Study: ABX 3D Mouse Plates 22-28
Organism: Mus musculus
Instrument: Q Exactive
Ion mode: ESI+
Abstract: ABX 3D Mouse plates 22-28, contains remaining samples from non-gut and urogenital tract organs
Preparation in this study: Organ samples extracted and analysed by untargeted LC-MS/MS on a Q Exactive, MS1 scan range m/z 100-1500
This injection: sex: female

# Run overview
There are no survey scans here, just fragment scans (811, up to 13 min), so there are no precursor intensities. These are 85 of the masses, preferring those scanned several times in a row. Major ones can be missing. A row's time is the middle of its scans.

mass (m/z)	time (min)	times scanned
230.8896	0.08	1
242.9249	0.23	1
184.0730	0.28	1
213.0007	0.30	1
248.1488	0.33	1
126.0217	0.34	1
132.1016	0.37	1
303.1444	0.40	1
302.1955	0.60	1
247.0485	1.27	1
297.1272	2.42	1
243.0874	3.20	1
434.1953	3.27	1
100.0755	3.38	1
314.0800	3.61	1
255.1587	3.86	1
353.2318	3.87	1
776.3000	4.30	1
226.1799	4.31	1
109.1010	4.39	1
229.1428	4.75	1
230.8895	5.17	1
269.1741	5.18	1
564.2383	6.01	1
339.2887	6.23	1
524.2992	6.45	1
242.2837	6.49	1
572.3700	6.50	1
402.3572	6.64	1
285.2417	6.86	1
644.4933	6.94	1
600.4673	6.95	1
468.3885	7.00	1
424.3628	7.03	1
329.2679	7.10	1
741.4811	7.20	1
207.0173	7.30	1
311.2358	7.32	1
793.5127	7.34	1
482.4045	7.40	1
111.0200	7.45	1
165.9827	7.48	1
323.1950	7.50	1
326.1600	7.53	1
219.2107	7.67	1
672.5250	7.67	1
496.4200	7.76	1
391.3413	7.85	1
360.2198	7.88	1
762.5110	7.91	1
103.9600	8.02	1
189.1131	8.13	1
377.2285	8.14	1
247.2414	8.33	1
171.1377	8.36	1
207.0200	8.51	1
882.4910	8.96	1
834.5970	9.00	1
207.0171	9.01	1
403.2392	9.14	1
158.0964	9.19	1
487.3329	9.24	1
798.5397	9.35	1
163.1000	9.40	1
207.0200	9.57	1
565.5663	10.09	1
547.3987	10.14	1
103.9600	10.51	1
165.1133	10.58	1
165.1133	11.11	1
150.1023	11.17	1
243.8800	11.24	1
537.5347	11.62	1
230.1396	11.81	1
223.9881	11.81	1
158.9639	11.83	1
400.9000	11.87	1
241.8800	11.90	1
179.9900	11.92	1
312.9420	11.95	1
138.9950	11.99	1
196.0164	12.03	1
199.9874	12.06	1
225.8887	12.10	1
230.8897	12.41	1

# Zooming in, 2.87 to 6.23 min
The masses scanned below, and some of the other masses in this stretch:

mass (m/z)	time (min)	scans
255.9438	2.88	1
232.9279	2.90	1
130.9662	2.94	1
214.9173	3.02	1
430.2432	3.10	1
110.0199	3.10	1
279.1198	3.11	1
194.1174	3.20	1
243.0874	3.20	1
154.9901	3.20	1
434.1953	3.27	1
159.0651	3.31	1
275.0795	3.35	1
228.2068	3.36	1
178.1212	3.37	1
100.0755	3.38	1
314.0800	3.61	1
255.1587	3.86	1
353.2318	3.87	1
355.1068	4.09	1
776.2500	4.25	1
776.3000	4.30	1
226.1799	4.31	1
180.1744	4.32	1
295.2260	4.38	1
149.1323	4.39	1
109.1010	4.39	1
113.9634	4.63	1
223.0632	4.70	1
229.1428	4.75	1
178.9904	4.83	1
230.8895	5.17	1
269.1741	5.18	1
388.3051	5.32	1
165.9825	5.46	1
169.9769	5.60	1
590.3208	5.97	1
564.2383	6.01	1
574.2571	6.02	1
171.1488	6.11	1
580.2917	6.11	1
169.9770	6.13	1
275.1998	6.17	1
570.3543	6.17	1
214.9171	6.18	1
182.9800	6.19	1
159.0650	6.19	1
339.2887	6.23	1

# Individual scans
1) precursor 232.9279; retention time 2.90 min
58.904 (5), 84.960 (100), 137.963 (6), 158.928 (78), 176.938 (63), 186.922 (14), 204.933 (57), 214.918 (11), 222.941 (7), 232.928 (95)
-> Reads as inorganic or metal-containing ion.

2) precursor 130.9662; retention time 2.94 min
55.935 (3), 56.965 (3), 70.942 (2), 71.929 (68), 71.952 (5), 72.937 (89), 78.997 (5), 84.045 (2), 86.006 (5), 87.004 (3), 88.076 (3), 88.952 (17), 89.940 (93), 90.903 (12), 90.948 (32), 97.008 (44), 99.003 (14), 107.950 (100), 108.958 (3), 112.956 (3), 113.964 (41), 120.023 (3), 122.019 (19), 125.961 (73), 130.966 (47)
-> Probably not a sample metabolite as such: iron adduct ion, FeC2H5NO2+.

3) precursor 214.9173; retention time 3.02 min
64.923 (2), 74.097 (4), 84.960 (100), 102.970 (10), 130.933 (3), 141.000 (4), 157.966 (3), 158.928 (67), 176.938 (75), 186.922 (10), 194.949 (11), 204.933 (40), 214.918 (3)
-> Reads as inorganic or metal-containing ion.

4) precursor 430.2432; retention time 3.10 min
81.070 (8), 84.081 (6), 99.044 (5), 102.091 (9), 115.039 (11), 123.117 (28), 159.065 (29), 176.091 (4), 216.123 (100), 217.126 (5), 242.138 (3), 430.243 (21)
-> Likely COC(=O)CCC(=O)OCCN1C(C)(C)CC(OC(=O)CCC(=O)OC)CC1(C)C (C21H35NO8, [M+H]+). Class: Carboxylic acids and derivatives.
Ranked candidates for C21H35NO8 [M+H]+:
  COC(=O)CCC(=O)OCCN1C(C)(C)CC(OC(=O)CCC(=O)OC)CC1(C)C: 78%
  something else: 22%
Peaks:
  81.070 C6H9+
  84.081 C5H10N+ tetrahydropyridinium (piperidine type)
  99.044 C5H7O2+
  102.091 C5H12NO+
  115.039 C5H7O3+ from *C(=O)CCC(=O)OC
  123.117 C9H15+
  159.065 C7H11O4+ from *CCOC(=O)CCC(=O)OC
  176.091 C7H14NO4+
  216.123 C10H18NO4+
  430.243 C21H36NO8+ (precursor)

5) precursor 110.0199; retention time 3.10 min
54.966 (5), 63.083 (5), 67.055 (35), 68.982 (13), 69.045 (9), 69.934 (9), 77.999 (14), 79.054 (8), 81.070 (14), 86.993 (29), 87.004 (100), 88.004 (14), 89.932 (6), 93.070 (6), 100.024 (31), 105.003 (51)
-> Reads as inorganic or metal-containing ion. A better scan would help confirm this.

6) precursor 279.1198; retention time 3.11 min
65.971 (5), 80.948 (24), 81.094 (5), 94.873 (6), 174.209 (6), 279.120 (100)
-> Tentative composition C13H20NaO5+. This ion alone may not settle the call.

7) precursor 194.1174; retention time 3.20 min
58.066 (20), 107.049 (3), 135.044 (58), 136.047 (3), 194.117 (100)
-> Tentatively (4-carboxyphenyl)methyl-trimethylazanium, C[N+](C)(C)Cc1ccc(C(=O)O)cc1 (C11H16NO2, [M]+).
Ranked candidates for C11H16NO2 [M]+:
  (4-carboxyphenyl)methyl-trimethylazanium, C[N+](C)(C)Cc1ccc(C(=O)O)cc1: 58%
  (3-carboxyphenyl)methyl-trimethylazanium, C[N+](C)(C)Cc1cccc(C(=O)O)c1: 6%
  something else: 36%
Peaks:
  58.066 C3H8N+
  107.049 C7H7O+ (loss of C4H9NO)
  135.044 C8H7O2+ (loss of C3H9N)
  194.117 C11H16NO2+ (precursor)

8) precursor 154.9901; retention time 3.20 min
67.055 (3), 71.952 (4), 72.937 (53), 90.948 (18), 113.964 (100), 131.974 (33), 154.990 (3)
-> Reads as inorganic or metal-containing ion.

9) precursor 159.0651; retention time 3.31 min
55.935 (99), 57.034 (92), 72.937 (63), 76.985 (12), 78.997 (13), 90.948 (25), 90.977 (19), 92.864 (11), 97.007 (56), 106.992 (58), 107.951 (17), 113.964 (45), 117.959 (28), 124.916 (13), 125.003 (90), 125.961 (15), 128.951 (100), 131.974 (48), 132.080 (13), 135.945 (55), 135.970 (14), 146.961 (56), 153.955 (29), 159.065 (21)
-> Tentative composition C7H11O4+. A better scan would help confirm this. Some main peaks are unassigned, so the spectrum may be mixed.

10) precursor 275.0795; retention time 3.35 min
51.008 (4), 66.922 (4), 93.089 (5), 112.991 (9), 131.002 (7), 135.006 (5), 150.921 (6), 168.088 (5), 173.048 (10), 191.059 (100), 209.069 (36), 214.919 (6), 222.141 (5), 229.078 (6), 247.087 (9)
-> Reads as metal adduct ion.

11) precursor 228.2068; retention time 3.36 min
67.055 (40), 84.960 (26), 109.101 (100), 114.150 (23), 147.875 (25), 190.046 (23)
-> Tentative composition C12H26N3O+. A better scan would help confirm this.
Peaks:
  67.055 C5H7+
  109.101 C8H13+

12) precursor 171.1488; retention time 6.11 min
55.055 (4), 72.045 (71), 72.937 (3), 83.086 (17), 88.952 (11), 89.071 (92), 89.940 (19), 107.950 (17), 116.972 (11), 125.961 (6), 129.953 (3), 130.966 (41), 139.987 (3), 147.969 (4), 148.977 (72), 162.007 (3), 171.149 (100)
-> Tentatively 3-Cyclohexyl-1,1-dimethylurea, CN(C)C(=O)NC1CCCCC1 (C9H18N2O, [M+H]+).
Ranked candidates for C9H18N2O [M+H]+:
  3-Cyclohexyl-1,1-dimethylurea, CN(C)C(=O)NC1CCCCC1: 59%
  something else: 41%
Peaks:
  55.055 C4H7+
  72.045 C3H6NO+ (loss of C6H13N)
  83.086 C6H11+ (loss of C3H8N2O)
  89.071 C3H9N2O+ (loss of C6H10)
  171.149 C9H19N2O+ (precursor)

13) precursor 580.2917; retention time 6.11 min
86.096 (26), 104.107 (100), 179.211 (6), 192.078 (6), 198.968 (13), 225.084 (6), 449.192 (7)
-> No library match. No confident formula. Low-mass fragments fit 104.107 C5H14NO+, 86.096 C5H12N+.

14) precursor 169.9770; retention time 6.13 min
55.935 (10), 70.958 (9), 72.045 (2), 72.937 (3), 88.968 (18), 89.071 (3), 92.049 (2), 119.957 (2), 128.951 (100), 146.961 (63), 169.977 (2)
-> Reads as inorganic or metal-containing ion.

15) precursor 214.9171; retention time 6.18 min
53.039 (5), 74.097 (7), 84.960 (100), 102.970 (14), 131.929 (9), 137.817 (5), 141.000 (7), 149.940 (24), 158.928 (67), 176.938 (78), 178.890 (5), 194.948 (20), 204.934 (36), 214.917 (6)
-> Reads as inorganic or metal-containing ion.

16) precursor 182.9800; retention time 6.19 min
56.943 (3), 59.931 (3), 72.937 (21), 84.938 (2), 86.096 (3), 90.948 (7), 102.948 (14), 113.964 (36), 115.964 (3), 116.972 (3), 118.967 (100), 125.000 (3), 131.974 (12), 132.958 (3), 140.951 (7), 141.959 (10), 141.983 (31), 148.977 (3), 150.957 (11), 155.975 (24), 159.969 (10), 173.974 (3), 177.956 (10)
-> Reads as inorganic or metal-containing ion.

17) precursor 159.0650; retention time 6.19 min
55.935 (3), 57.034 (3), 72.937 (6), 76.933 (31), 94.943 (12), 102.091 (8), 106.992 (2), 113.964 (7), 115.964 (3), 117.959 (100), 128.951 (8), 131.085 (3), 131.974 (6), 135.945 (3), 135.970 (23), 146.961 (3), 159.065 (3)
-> Tentative composition C7H11O4+. A better scan would help confirm this. Some main peaks are unassigned, so the spectrum may be mixed.

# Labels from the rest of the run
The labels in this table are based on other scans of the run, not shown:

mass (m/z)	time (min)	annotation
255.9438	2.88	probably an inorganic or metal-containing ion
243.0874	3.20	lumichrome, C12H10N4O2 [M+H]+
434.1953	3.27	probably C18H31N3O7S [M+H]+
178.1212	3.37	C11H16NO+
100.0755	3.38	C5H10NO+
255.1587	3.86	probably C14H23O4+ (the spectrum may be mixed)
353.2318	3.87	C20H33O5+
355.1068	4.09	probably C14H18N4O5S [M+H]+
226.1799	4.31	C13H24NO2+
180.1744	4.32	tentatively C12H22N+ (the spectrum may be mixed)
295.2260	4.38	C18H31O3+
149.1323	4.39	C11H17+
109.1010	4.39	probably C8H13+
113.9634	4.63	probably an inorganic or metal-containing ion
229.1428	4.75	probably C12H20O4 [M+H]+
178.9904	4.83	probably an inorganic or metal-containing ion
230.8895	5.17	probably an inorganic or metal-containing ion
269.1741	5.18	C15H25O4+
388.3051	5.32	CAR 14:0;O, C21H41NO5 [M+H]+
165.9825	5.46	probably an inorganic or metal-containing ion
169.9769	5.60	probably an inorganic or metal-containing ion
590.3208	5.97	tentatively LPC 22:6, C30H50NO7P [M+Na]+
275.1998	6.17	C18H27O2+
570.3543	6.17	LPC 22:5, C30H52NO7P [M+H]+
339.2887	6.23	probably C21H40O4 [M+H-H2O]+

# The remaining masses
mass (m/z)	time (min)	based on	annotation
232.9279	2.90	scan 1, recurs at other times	probably an inorganic or metal-containing ion (perhaps background, or a peak's tail)
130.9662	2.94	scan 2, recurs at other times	probably an iron adduct ion (perhaps background, or a peak's tail)
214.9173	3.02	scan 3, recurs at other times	probably an inorganic or metal-containing ion (perhaps background, or a peak's tail)
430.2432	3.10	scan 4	likely COC(=O)CCC(=O)OCCN1C(C)(C)CC(OC(=O)CCC(=O)OC)CC1(C)C, C21H35NO8 [M+H]+, usually a lab contaminant
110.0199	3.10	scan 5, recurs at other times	probably an inorganic or metal-containing ion (perhaps background, or a peak's tail)
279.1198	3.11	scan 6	tentatively C13H20NaO5+
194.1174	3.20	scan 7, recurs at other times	tentatively (4-carboxyphenyl)methyl-trimethylazanium, C11H16NO2 [M]+, usually a lab contaminant (perhaps background, or a peak's tail)
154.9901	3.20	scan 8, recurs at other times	probably an inorganic or metal-containing ion (perhaps background, or a peak's tail)
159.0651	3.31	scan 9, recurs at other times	tentatively C7H11O4+ (the spectrum may be mixed) (perhaps background, or a peak's tail)
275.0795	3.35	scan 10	probably a metal adduct ion
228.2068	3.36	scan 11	tentatively C12H26N3O+
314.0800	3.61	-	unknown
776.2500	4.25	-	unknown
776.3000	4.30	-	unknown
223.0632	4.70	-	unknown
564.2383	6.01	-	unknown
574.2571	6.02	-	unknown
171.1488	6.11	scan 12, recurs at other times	tentatively 3-Cyclohexyl-1,1-dimethylurea, C9H18N2O [M+H]+ (perhaps background, or a peak's tail)
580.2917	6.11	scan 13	unknown
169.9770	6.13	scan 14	probably an inorganic or metal-containing ion
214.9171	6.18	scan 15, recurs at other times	probably an inorganic or metal-containing ion (perhaps background, or a peak's tail)
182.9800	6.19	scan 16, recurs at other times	probably an inorganic or metal-containing ion (perhaps background, or a peak's tail)
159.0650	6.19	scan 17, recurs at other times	tentatively C7H11O4+ (the spectrum may be mixed) (perhaps background, or a peak's tail)